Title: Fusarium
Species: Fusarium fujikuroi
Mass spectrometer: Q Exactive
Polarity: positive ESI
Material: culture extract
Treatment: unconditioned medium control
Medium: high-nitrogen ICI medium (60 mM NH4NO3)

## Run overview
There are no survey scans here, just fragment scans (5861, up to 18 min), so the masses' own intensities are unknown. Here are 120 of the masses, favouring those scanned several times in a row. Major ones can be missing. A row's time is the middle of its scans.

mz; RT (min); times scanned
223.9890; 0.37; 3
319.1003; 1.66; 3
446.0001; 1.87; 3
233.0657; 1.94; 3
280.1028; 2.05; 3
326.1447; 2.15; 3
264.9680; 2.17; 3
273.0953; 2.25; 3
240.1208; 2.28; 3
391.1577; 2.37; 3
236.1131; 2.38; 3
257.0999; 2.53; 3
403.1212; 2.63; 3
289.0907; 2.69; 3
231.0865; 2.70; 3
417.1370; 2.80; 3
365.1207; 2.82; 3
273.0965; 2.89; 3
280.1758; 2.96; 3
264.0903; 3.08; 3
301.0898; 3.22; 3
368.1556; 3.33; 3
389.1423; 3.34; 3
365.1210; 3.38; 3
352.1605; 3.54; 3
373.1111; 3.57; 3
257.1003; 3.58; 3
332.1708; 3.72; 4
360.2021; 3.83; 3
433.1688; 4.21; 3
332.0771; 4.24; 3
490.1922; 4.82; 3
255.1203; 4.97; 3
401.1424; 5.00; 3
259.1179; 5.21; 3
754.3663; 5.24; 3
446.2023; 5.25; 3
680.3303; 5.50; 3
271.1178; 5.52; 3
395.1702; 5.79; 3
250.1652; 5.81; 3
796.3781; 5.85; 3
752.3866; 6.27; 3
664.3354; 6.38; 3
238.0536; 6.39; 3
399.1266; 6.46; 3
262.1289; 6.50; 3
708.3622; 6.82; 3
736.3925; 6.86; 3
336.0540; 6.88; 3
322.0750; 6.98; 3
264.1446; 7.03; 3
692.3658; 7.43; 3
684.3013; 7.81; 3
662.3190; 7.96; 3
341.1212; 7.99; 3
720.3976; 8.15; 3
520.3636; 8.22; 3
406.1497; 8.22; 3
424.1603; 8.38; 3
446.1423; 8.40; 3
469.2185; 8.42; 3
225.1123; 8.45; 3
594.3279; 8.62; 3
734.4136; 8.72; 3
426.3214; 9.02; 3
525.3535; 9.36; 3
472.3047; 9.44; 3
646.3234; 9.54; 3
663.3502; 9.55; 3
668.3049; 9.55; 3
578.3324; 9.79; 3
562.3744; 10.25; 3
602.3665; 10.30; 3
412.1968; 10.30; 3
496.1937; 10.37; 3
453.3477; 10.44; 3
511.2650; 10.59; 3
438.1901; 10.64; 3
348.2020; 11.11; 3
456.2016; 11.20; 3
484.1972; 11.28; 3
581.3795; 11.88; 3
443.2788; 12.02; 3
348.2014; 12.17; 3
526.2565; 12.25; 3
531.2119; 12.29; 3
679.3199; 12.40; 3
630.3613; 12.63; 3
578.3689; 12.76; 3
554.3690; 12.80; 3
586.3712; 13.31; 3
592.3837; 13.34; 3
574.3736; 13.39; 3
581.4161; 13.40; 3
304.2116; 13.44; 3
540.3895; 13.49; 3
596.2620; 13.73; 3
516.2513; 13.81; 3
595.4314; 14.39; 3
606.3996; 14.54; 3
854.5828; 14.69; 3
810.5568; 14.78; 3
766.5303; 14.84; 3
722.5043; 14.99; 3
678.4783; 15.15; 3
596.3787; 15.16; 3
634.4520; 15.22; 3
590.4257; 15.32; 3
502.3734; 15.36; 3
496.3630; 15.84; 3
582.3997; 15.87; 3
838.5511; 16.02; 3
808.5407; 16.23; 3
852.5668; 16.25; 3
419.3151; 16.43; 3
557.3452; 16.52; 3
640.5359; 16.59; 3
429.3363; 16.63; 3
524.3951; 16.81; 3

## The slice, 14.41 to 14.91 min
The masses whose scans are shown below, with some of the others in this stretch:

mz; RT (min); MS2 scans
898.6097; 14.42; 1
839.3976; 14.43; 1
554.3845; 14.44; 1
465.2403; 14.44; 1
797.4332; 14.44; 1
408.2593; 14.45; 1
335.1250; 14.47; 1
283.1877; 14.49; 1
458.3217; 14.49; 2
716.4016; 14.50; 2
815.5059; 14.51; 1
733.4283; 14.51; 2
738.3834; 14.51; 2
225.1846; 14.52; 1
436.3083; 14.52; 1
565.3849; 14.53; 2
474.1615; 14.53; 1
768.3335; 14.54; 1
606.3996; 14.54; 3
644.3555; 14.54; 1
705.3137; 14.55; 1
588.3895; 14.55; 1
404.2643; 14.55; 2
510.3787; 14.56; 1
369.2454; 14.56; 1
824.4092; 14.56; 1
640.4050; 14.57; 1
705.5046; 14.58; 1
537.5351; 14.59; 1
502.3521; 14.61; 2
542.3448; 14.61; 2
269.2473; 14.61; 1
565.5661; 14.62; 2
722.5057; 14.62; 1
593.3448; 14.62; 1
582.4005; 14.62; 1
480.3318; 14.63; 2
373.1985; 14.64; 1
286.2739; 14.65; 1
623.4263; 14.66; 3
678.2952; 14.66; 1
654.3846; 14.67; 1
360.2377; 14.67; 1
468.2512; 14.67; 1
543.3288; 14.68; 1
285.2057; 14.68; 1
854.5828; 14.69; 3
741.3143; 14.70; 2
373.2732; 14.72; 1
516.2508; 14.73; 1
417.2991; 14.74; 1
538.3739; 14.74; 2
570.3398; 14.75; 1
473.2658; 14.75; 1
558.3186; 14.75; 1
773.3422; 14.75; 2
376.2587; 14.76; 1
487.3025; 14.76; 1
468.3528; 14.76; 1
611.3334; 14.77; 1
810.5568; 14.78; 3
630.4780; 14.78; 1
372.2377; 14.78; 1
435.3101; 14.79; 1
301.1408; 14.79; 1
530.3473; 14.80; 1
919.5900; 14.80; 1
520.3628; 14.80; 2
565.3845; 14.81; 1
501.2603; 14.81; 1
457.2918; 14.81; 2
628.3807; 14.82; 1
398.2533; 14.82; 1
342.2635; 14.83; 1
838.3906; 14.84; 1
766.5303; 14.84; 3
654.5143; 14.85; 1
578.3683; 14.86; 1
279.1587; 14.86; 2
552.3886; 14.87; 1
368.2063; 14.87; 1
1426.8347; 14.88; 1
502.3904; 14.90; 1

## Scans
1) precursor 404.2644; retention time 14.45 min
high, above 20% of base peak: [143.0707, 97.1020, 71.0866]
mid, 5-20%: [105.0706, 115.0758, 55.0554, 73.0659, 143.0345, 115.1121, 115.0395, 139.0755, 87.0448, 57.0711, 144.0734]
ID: Ion C20H38NO7+, likely [M+NH4]+ of C20H34O7; structure open. (p = 0.86).
Peaks:
71.0866 C5H11+
73.0659 C4H9O+
87.0448 C4H7O2+
97.1020 C7H13+
105.0706 C8H9+
115.0395 C5H7O3+
115.0758 C6H11O2+
115.1121 C7H15O+
139.0755 C8H11O2+
143.0345 C6H7O4+

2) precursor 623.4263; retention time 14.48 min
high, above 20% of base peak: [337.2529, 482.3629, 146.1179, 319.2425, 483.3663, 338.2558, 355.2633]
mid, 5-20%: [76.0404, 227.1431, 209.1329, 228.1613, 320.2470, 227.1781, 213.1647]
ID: Tentative composition C34H59N2O8+. (p = 0.82). Class: Steroids and steroid derivatives.
Peaks:
76.0404 C2H6NO2+
146.1179 C7H16NO2+
209.1329 C16H17+
213.1647 C16H21+
227.1431 C16H19O+
319.2425 C24H31+
337.2529 C24H33O+
355.2633 C24H35O2+
482.3629 C31H48NO3+

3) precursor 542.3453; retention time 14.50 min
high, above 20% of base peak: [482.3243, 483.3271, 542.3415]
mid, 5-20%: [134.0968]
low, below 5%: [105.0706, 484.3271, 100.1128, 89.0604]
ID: Ion C30H49NNaO6+, likely [M+Na]+ of C30H49NO6; structure open. (p = 0.88). Class: Steroids and steroid derivatives.
Chance of each structure for C30H49NO6 [M+Na]+:
CCOC(=O)NCCC(C)C1CCC2C3C(OC(C)=O)CC4CC(OC(C)=O)CCC4(C)C3CCC12C: 5%
COC(=O)CCC(C)C1CCC2C3C(OC(C)=O)CC4CC(O)CCC4(C)C3C(NC(C)C)C(=O)C12C: 4%
CC(=O)OC1CCC2(C)C(C1)CC(O)C1C2CCC2(C)C(C(C)CCC(=O)NCCCC(=O)O)CCC12 (in silico): 3%
none of these: 88%
Peaks:
105.0706 C8H9+
134.0968 C9H12N+
482.3243 C28H45NNaO4+ (loss of C2H4O2)
542.3415 C30H49NNaO6+ (precursor)

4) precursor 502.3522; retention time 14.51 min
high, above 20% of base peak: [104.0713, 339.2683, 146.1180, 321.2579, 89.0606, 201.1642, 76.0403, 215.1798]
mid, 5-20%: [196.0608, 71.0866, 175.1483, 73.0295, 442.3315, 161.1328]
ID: Tentative composition C30H48NO5+. (p = 0.82).
Peaks:
71.0866 C5H11+
73.0295 C3H5O2+
76.0403 C2H6NO2+
104.0713 C4H10NO2+
146.1180 C7H16NO2+
161.1328 C12H17+
175.1483 C13H19+
196.0608 C9H10NO4+
201.1642 C15H21+
215.1798 C16H23+
321.2579 C24H33+
339.2683 C24H35O+
442.3315 C28H44NO3+ (loss of C2H4O2)

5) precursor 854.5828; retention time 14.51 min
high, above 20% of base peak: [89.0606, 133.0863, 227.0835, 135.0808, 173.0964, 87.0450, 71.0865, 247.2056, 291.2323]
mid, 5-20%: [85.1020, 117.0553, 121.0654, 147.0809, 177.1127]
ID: Tentatively CCCCCCCCCc1ccc(OCCOCCOCCOCCOCCOCCOCCOCCOCCOCCOCCOCCOCCOCCO)cc1 or a related isomer (C43H80O15, [M+NH4]+). (p = 0.52).
Chance of each structure for C43H80O15 [M+NH4]+:
CCCCCCCCCc1ccc(OCCOCCOCCOCCOCCOCCOCCOCCOCCOCCOCCOCCOCCOCCO)cc1: 33%
CCC(C)CCC(CC)c1ccc(OCCOCCOCCOCCOCCOCCOCCOCCOCCOCCOCCOCCOCCOCCO)cc1: 6%
CCCCCCC(C)(C)c1ccc(OCCOCCOCCOCCOCCOCCOCCOCCOCCOCCOCCOCCOCCOCCO)cc1: 4%
none of these: 57%
Peaks:
71.0865 C5H11+
85.1020 C6H13+
87.0450 C4H7O2+
89.0606 C4H9O2+
117.0553 C5H9O3+
121.0654 C8H9O+
133.0863 C6H13O3+
135.0808 C9H11O+
147.0809 C10H11O+
173.0964 C12H13O+
177.1127 C8H17O4+
247.2056 C17H27O+
291.2323 C19H31O2+

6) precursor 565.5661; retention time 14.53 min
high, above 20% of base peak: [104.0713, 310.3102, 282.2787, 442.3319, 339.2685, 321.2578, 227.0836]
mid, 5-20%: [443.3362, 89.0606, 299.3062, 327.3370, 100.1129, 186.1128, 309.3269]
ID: Tentatively N-[2-(hexadecanoylamino)ethyl]octadecanamide, CCCCCCCCCCCCCCCCCC(=O)NCCNC(=O)CCCCCCCCCCCCCCC or a related isomer (C36H72N2O2, [M+H]+). This scan alone may not settle the call. (p = 0.69).
Peaks:
100.1129 C6H14N+
104.0713 C4H10NO2+
282.2787 C18H36NO+
299.3062 C18H39N2O+
309.3269 C20H41N2+
310.3102 C20H40NO+
327.3370 C20H43N2O+

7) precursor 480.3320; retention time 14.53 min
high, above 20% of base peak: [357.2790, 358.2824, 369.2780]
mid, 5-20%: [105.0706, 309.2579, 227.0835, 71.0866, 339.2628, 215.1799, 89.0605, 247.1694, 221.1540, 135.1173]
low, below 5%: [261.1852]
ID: Tentative composition C27H46NO6+. (p = 0.88). Class: Steroids and steroid derivatives.
Peaks:
71.0866 C5H11+
105.0706 C8H9+
135.1173 C10H15+
215.1799 C16H23+
221.1540 C14H21O2+
247.1694 C16H23O2+
261.1852 C17H25O2+
357.2790 C24H37O2+
369.2780 C25H37O2+

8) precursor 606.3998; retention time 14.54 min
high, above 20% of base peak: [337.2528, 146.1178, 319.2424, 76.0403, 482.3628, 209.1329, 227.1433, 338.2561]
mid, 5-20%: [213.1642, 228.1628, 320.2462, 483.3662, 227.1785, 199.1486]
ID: Tentative composition C34H56NO8+. (p = 0.82).
Peaks:
76.0403 C2H6NO2+
146.1178 C7H16NO2+
199.1486 C15H19+
209.1329 C16H17+
213.1642 C16H21+
227.1433 C16H19O+
319.2424 C24H31+
337.2528 C24H33O+
482.3628 C31H48NO3+

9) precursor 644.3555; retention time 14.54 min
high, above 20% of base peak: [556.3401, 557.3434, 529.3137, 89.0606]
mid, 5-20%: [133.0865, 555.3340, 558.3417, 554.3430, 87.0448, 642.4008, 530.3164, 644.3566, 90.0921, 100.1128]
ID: Tentative composition C34H55KNO8+. Another ion of the same compound would help confirm this. (p = 0.79).
Peaks:
87.0448 C4H7O2+
90.0921 C4H12NO+
100.1128 C6H14N+
529.3137 C26H50KO8+
555.3340 C33H47O7+
556.3401 C31H51KNO5+ (loss of C3H4O3)
644.3566 C34H55KNO8+ (precursor)

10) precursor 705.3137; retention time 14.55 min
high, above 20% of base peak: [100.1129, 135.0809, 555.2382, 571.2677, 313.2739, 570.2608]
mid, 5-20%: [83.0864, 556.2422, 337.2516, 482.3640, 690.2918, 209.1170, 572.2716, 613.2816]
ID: By mass alone: 135.0809 C9H11O+, 100.1129 C6H14N+, 83.0864 C6H11+. Formula: undetermined. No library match.

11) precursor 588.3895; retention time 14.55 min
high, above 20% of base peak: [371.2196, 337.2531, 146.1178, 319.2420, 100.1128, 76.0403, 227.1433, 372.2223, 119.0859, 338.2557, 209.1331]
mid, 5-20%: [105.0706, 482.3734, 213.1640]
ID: Tentative composition C34H54NO7+. Another ion of the same compound would help confirm this. (p = 0.80).
Peaks:
76.0403 C2H6NO2+
100.1128 C6H14N+
105.0706 C8H9+
119.0859 C9H11+
146.1178 C7H16NO2+
209.1331 C16H17+
213.1640 C16H21+
227.1433 C16H19O+
319.2420 C24H31+
337.2531 C24H33O+

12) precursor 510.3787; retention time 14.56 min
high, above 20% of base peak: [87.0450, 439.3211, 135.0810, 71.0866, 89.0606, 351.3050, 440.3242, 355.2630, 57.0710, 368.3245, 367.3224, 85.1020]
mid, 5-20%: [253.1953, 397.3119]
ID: Tentative composition C29H52NO6+. (p = 0.64).
Chance of each structure for C29H48O6 [M+NH4]+:
CC(CCC(=O)OC(=O)C(C)(C)C)C1CCC2C3C(O)CC4CC(O)CCC4(C)C3CC(O)C12C: 4%
CC(CCC(=O)CCCCC(=O)O)C1CCC2C3C(O)CC4CC(O)CCC4(C)C3CC(O)C12C: 3%
CCOC(=O)C(C)C(=O)CCC(C)C1CCC2C3C(O)CC4CC(O)CCC4(C)C3CC(O)C12C: 3%
none of these: 90%
Peaks:
71.0866 C5H11+
85.1020 C6H13+
87.0450 C4H7O2+
135.0810 C9H11O+
253.1953 C19H25+
351.3050 C26H39+
367.3224 C23H43O3+
397.3119 C27H41O2+
439.3211 C29H43O3+

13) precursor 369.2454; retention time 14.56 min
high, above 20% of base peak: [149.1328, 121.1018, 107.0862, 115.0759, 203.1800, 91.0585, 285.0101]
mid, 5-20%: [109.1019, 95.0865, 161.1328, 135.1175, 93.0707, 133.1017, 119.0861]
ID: By mass alone: 161.1328 C12H17+, 149.1328 C11H17+, 135.1175 C10H15+, 133.1017 C10H13+, 121.1018 C9H13+, 119.0861 C9H11+, 115.0759 C6H11O2+, 109.1019 C8H13+, 107.0862 C8H11+, 95.0865 C7H11+, 93.0707 C7H9+. Formula candidates: C21H37O3S+, score 0.38. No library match.

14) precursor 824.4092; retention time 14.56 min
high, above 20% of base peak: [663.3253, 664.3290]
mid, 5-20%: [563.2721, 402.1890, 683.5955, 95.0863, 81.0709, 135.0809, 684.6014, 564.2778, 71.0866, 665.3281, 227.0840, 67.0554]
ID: By mass alone: 135.0809 C9H11O+, 95.0863 C7H11+, 81.0709 C6H9+. Formula: undetermined. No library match.

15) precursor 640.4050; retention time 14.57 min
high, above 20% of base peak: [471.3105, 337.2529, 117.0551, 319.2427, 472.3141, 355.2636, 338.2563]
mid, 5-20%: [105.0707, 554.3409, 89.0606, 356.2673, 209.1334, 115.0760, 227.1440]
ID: By mass alone: 117.0551 C5H9O3+, 115.0760 C6H11O2+, 105.0707 C8H9+, 89.0606 C4H9O2+. Formula: undetermined. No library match.

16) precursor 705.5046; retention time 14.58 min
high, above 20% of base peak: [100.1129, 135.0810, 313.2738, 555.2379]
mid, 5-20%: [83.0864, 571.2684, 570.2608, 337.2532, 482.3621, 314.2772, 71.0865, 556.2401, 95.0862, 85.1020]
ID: By mass alone: 135.0810 C9H11O+, 100.1129 C6H14N+, 95.0862 C7H11+, 85.1020 C6H13+, 83.0864 C6H11+, 71.0865 C5H11+. Formula candidates: C40H69N2O8+, score 0.27. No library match.

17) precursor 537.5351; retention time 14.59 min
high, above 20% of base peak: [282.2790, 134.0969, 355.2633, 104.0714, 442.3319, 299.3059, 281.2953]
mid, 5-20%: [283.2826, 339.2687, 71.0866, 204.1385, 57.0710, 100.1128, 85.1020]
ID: Ion C34H69N2O2+, likely [M+H]+ of C34H68N2O2; structure open. (p = 0.77).
Chance of each structure for C34H68N2O2 [M+H]+:
N-[2-(hexadecanoylamino)ethyl]hexadecanamide, CCCCCCCCCCCCCCCC(=O)NCCNC(=O)CCCCCCCCCCCCCCC: 29%
2-hexyl-N-[2-(2-hexyldecanoylamino)ethyl]decanamide, CCCCCCCCC(CCCCCC)C(=O)NCCNC(=O)C(CCCCCC)CCCCCCCC: 7%
none of these: 64%
Peaks:
57.0710 C4H9+
71.0866 C5H11+
85.1020 C6H13+
100.1128 C6H14N+
104.0714 C4H10NO2+
134.0969 C9H12N+
281.2953 C18H37N2+
282.2790 C18H36NO+
299.3059 C18H39N2O+

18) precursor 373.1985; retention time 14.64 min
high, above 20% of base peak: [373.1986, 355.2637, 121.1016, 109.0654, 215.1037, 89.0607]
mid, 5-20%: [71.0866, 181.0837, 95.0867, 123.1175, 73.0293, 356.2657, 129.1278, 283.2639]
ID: Ion C20H30NaO5+, likely [M+Na]+ of C20H30O5; structure open. (p = 0.96).
Peaks:
71.0866 C5H11+
73.0293 C3H5O2+
95.0867 C7H11+
109.0654 C7H9O+
121.1016 C9H13+
123.1175 C9H15+
129.1278 C8H17O+
181.0837 C8H14NaO3+
373.1986 C20H30NaO5+ (precursor)

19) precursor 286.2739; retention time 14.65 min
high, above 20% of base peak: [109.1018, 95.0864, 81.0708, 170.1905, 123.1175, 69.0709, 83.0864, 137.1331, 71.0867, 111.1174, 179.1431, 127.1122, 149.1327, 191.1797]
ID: Tentative composition C17H36NO2+. (p = 0.90).
Peaks:
69.0709 C5H9+
71.0867 C5H11+
81.0708 C6H9+
83.0864 C6H11+
95.0864 C7H11+
109.1018 C8H13+
111.1174 C8H15+
123.1175 C9H15+
127.1122 C8H15O+
137.1331 C10H17+
149.1327 C11H17+
170.1905 C11H24N+
191.1797 C14H23+

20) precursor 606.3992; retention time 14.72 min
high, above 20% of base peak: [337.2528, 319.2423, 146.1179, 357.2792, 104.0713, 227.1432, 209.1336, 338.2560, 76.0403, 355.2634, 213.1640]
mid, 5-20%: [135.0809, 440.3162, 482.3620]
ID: Tentative composition C34H56NO8+. (p = 0.82).
Peaks:
76.0403 C2H6NO2+
104.0713 C4H10NO2+
135.0809 C9H11O+
146.1179 C7H16NO2+
209.1336 C16H17+
213.1640 C16H21+
227.1432 C16H19O+
319.2423 C24H31+
337.2528 C24H33O+
355.2634 C24H35O2+
357.2792 C24H37O2+
440.3162 C28H42NO3+

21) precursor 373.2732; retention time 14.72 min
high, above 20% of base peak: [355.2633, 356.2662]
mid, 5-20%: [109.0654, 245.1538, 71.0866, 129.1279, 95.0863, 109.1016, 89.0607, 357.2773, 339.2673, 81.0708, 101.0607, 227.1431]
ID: Ion formula C24H37O3+; adduct and structure open. (p = 1.00). Class: Steroids and steroid derivatives.
Peaks:
71.0866 C5H11+
81.0708 C6H9+
95.0863 C7H11+
101.0607 C5H9O2+
109.0654 C7H9O+
109.1016 C8H13+
129.1279 C8H17O+
227.1431 C16H19O+
245.1538 C16H21O2+
355.2633 C24H35O2+ (loss of H2O)

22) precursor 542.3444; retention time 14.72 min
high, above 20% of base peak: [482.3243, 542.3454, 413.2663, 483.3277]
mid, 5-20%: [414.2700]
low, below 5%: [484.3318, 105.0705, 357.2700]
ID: Ion C30H49NNaO6+, likely [M+Na]+ of C30H49NO6; structure open. (p = 0.91). Class: Steroids and steroid derivatives.
Chance of each structure for C30H49NO6 [M+Na]+:
CCOC(=O)NCCC(C)C1CCC2C3C(OC(C)=O)CC4CC(OC(C)=O)CCC4(C)C3CCC12C: 5%
COC(=O)CCC(C)C1CCC2C3C(OC(C)=O)CC4CC(O)CCC4(C)C3C(NC(C)C)C(=O)C12C: 4%
CC(=O)OC1CCC2(C)C(C1)CC(O)C1C2CCC2(C)C(C(C)CCC(=O)NCCCC(=O)O)CCC12 (in silico): 3%
none of these: 88%
Peaks:
105.0705 C8H9+
413.2663 C24H38NaO4+
482.3243 C28H45NNaO4+ (loss of C2H4O2)
542.3454 C30H49NNaO6+ (precursor)

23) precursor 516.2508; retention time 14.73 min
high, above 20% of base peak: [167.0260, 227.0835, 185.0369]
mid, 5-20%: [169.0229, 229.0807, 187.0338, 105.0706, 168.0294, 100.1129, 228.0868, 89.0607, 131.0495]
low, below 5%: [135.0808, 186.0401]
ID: By mass alone: 105.0706 C8H9+, 100.1129 C6H14N+, 89.0607 C4H9O2+. Formula: undetermined. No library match.

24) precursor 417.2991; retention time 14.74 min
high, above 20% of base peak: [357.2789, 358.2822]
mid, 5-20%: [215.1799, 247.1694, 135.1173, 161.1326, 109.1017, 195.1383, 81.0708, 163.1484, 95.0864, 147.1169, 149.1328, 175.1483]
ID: Tentative composition C26H41O4+. (p = 0.79). Class: Steroids and steroid derivatives.
Peaks:
81.0708 C6H9+
95.0864 C7H11+
109.1017 C8H13+
135.1173 C10H15+
147.1169 C11H15+
149.1328 C11H17+
161.1326 C12H17+
163.1484 C12H19+
175.1483 C13H19+
195.1383 C12H19O2+
215.1799 C16H23+
247.1694 C16H23O2+
357.2789 C24H37O2+ (loss of C2H4O2)

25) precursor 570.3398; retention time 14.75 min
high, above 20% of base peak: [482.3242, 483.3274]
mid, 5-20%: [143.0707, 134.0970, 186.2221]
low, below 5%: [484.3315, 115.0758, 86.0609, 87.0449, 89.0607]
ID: Ion C31H49NNaO7+, likely [M+Na]+ of C31H49NO7; structure open. Another ion of the same compound would help confirm this. (p = 0.79).
Peaks:
115.0758 C6H11O2+
134.0970 C9H12N+
186.2221 C12H28N+
482.3242 C28H45NNaO4+ (loss of C3H4O3)

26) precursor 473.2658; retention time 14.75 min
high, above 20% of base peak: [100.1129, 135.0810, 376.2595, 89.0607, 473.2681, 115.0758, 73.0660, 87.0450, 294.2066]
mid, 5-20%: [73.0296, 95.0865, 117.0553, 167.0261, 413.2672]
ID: Ion C26H42KO5+, likely [M+K]+ of C26H42O5; structure open. (p = 0.80). Class: Steroids and steroid derivatives. Another ion of the same compound would help confirm this.
Peaks:
73.0660 C4H9O+
87.0450 C4H7O2+
95.0865 C7H11+
115.0758 C6H11O2+
117.0553 C5H9O3+
135.0810 C9H11O+
167.0261 C10H8K+
473.2681 C26H42KO5+ (precursor)

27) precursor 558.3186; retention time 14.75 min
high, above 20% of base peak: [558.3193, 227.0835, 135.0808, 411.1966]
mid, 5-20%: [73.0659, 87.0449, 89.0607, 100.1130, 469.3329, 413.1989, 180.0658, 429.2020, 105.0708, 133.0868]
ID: Ion C30H49KNO6+, likely [M+K]+ of C30H49NO6; structure open. (p = 0.75). Class: Steroids and steroid derivatives. Another ion of the same compound would help confirm this.
Peaks:
73.0659 C4H9O+
87.0449 C4H7O2+
100.1130 C6H14N+
105.0708 C8H9+
135.0808 C9H11O+
180.0658 C9H10NO3+
227.0835 C13H16KO+
413.1989 C22H32KNO4+•
469.3329 C30H45O4+
558.3193 C30H49KNO6+ (precursor)

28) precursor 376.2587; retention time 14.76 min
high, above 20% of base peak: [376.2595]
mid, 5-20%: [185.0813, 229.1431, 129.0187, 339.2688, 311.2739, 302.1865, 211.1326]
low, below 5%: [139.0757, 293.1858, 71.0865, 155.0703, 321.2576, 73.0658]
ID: Ion C21H34N3O3+, likely [M+H]+ of C21H33N3O3; structure open. This scan alone may not settle the call. (p = 0.76).
Chance of each structure for C21H33N3O3 [M+H]+:
CC(C)(C)C(=O)Nc1cc(NC(=O)C(C)(C)C)cc(NC(=O)C(C)(C)C)c1: 21%
none of these: 79%
Peaks:
71.0865 C5H11+
73.0658 C4H9O+
139.0757 C8H11O2+
155.0703 C8H11O3+
211.1326 C12H19O3+
293.1858 C16H25N2O3+ (loss of C5H9N)
302.1865 C17H24N3O2+ (loss of C4H10O)
376.2595 C21H34N3O3+ (precursor)

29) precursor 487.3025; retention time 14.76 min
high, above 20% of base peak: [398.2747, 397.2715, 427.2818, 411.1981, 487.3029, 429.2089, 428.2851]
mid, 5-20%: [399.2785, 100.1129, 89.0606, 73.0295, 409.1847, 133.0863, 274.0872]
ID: Ion C27H44NaO6+, likely [M+Na]+ of C27H44O6; structure open. Some main peaks are unassigned, so the spectrum may be mixed.

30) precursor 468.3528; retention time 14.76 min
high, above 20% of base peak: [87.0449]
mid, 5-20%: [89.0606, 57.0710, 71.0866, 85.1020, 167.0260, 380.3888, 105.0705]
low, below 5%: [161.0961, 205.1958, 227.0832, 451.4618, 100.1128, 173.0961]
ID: Tentative composition C23H50NO8+. (p = 0.51).
Peaks:
57.0710 C4H9+
71.0866 C5H11+
85.1020 C6H13+
87.0449 C4H7O2+
89.0606 C4H9O2+
105.0705 C8H9+
161.0961 C11H13O+
205.1958 C15H25+

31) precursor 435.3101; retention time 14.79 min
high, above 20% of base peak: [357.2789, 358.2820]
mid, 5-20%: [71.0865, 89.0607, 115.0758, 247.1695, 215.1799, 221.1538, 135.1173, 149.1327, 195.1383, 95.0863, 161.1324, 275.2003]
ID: Appears at about the same time as scan 26, and the two masses fit one molecule, C26H42O5, as [M+K]+ there and [M+H]+ here. Tentatively CC(=O)OC1CCC2(C)C(CCC3C2CC(O)C2(C)C(C(C)CCC(=O)O)CCC32)C1 or a related isomer (C26H42O5, [M+H]+). (p = 0.51). Class: Steroids and steroid derivatives.
Chance of each structure for C26H42O5 [M+H]+:
CC(=O)OC1CCC2(C)C(CCC3C2CC(O)C2(C)C(C(C)CCC(=O)O)CCC32)C1: 10%
CC(=O)OC1CC2CC(O)CCC2(C)C2CCC3(C)C(C(C)CCC(=O)O)CCC3C12: 5%
none of these: 85%
Peaks:
71.0865 C5H11+
95.0863 C7H11+
115.0758 C6H11O2+
135.1173 C10H15+
149.1327 C11H17+
161.1324 C12H17+
195.1383 C12H19O2+
215.1799 C16H23+
221.1538 C14H21O2+
247.1695 C16H23O2+
275.2003 C18H27O2+
357.2789 C24H37O2+ (loss of C2H6O3)

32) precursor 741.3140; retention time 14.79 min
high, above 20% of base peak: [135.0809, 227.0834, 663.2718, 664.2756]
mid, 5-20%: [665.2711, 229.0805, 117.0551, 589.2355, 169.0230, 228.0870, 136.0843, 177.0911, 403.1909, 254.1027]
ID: Mass differences fit C6H6 to 663.2718. By mass alone: 135.0809 C9H11O+, 117.0551 C5H9O3+. Formula: undetermined. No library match.

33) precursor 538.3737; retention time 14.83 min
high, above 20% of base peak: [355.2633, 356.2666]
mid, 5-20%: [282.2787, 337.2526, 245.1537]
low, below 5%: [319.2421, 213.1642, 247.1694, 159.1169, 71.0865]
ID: Ion C30H52NO7+, likely [M+NH4]+ of C30H48O7; structure open. Some main peaks are unassigned, so the spectrum may be mixed.

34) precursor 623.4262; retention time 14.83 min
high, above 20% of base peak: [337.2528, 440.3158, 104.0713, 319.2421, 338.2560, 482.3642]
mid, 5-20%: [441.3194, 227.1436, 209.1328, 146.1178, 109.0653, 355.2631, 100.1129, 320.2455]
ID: Tentative composition C34H59N2O8+. (p = 0.82). Class: Steroids and steroid derivatives.
Peaks:
100.1129 C6H14N+
104.0713 C4H10NO2+
109.0653 C7H9O+
146.1178 C7H16NO2+
209.1328 C16H17+
227.1436 C16H19O+
319.2421 C24H31+
337.2528 C24H33O+
355.2631 C24H35O2+
440.3158 C25H44O6+•
482.3642 C31H48NO3+

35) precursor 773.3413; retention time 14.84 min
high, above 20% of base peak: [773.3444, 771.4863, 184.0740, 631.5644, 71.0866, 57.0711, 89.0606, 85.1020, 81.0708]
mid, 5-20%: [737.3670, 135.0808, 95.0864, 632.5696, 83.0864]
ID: Mass differences fit HCl to 737.3670. By mass alone: 135.0808 C9H11O+, 95.0864 C7H11+, 89.0606 C4H9O2+, 85.1020 C6H13+, 83.0864 C6H11+, 81.0708 C6H9+. Formula: undetermined. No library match.

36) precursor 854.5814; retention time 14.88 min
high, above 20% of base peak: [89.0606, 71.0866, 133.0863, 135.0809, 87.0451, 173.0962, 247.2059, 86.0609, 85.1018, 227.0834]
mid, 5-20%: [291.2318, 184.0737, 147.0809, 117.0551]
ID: Ion formula C43H84NO15+; adduct and structure open. (p = 0.93).
Peaks:
71.0866 C5H11+
85.1018 C6H13+
87.0451 C4H7O2+
89.0606 C4H9O2+
117.0551 C5H9O3+
133.0863 C6H13O3+
135.0809 C9H11O+
147.0809 C10H11O+
173.0962 C12H13O+
247.2059 C17H27O+
291.2318 C19H31O2+

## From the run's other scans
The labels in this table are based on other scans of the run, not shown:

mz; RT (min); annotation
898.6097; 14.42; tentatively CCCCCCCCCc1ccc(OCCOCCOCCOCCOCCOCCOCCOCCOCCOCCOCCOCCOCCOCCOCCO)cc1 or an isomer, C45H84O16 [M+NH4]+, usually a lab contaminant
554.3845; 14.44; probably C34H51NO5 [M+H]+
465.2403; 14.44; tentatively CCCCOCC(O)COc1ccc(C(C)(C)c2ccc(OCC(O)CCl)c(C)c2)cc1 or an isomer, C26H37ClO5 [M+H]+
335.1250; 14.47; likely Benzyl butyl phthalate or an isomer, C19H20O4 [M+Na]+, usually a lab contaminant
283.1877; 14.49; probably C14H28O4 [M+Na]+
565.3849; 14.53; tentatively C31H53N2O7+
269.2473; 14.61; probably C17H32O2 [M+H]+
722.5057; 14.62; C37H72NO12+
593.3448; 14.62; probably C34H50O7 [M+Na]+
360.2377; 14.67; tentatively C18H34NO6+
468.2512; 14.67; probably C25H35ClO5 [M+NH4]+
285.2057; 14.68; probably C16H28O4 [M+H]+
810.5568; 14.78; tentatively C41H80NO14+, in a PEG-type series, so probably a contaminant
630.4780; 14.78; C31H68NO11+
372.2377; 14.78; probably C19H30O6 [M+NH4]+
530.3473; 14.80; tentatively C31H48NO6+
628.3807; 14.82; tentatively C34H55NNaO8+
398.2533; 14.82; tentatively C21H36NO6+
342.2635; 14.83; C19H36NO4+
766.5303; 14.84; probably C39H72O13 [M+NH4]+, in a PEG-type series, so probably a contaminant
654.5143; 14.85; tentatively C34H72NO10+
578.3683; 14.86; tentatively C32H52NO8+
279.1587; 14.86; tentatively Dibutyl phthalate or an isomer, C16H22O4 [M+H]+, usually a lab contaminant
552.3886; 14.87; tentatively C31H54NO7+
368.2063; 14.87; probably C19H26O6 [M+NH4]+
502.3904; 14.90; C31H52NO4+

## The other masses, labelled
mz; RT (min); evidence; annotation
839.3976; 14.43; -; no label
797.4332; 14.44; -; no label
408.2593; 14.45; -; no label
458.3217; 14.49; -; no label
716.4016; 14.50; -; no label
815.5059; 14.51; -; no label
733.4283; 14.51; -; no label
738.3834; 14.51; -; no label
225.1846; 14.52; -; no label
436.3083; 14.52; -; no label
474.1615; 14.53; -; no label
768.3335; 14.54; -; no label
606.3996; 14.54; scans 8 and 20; tentatively C34H56NO8+
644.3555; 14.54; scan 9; tentatively C34H55KNO8+
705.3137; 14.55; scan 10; no label
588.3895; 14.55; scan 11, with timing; probably [M+NH4]+ of the molecule that gives 593.3448 (C34H50O7)
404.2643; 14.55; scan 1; probably C20H34O7 [M+NH4]+
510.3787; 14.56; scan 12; tentatively C29H52NO6+
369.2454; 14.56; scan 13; no label
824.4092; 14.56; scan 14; no label
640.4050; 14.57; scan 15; no label
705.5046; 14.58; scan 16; no label
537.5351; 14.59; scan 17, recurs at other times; probably C34H68N2O2 [M+H]+ (perhaps background, or a peak's tail)
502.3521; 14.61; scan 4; tentatively C30H48NO5+
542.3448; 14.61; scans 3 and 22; probably C30H49NO6 [M+Na]+
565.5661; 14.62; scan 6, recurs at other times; tentatively N-[2-(hexadecanoylamino)ethyl]octadecanamide or an isomer, C36H72N2O2 [M+H]+, usually a lab contaminant (perhaps background, or a peak's tail)
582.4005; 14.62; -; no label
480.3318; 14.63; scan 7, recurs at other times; tentatively C27H46NO6+ (perhaps background, or a peak's tail)
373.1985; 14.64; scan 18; probably C20H30O5 [M+Na]+
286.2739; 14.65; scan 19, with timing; probably [M+NH4]+ of the molecule that gives 269.2473 (C17H32O2)
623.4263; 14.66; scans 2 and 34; tentatively C34H59N2O8+
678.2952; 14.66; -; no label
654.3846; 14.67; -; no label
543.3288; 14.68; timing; probably [M+Na]+ of the molecule that gives 538.3739 (C30H48O7)
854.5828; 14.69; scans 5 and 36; tentatively CCCCCCCCCc1ccc(OCCOCCOCCOCCOCCOCCOCCOCCOCCOCCOCCOCCOCCOCCO)cc1 or an isomer, C43H80O15 [M+NH4]+, usually a lab contaminant
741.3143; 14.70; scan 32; no label
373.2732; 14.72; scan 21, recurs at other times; C24H37O3+ (perhaps background, or a peak's tail)
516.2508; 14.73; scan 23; no label
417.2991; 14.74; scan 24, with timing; probably [M+H-H2O]+ of the molecule that gives 435.3101 (C26H42O5)
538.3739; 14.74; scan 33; probably C30H48O7 [M+NH4]+ (the spectrum may be mixed)
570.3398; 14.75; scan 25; probably C31H49NO7 [M+Na]+
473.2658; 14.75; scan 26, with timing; probably [M+K]+ of the molecule that gives 435.3101 (C26H42O5)
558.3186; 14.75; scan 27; probably C30H49NO6 [M+K]+
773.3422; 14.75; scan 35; no label
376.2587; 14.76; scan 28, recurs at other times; probably C21H33N3O3 [M+H]+ (perhaps background, or a peak's tail)
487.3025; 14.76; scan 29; probably C27H44O6 [M+Na]+ (the spectrum may be mixed)
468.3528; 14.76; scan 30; tentatively C23H50NO8+
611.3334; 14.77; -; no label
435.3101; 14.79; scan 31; tentatively CC(=O)OC1CCC2(C)C(CCC3C2CC(O)C2(C)C(C(C)CCC(=O)O)CCC32)C1 or an isomer, C26H42O5 [M+H]+
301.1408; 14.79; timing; probably [M+Na]+ of the molecule that gives 279.1587 (tentatively Dibutyl phthalate or an isomer), usually a lab contaminant
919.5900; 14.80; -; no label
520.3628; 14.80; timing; probably [M+H]+ of the molecule that gives 558.3186 (C30H49NO6)
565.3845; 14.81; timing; probably [M+NH4]+ of the molecule that gives 570.3398 (C31H49NO7)
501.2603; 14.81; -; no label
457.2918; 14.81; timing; probably [M+Na]+ of the molecule that gives 435.3101 (C26H42O5)
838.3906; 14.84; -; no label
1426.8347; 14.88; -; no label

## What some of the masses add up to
- At 14.61 min, 2 masses probably come from one molecule, C17H32O2: 269.2473 [M+H]+ and 286.2739 [M+NH4]+.
- At 14.62 min, 2 masses probably come from one molecule, C34H50O7: 593.3448 [M+Na]+ and 588.3895 [M+NH4]+.
- At 14.74 min, 2 masses probably come from one molecule, C30H48O7: 538.3739 [M+NH4]+ and 543.3288 [M+Na]+.
- At 14.75 min, 2 masses probably come from one molecule, C31H49NO7: 570.3398 [M+Na]+ and 565.3845 [M+NH4]+.
- At 14.75 min, 2 masses probably come from one molecule, C30H49NO6: 558.3186 [M+K]+ and 520.3628 [M+H]+.
- At 14.79 min, 4 masses probably come from one molecule, tentatively CC(=O)OC1CCC2(C)C(CCC3C2CC(O)C2(C)C(C(C)CCC(=O)O)CCC32)C1 or an isomer (C26H42O5): 435.3101 [M+H]+, 457.2918 [M+Na]+, 473.2658 [M+K]+ and 417.2991 [M+H-H2O]+.
- At 14.86 min, 2 masses probably come from one molecule, tentatively Dibutyl phthalate or an isomer (C16H22O4), usually a lab contaminant: 279.1587 [M+H]+ and 301.1408 [M+Na]+.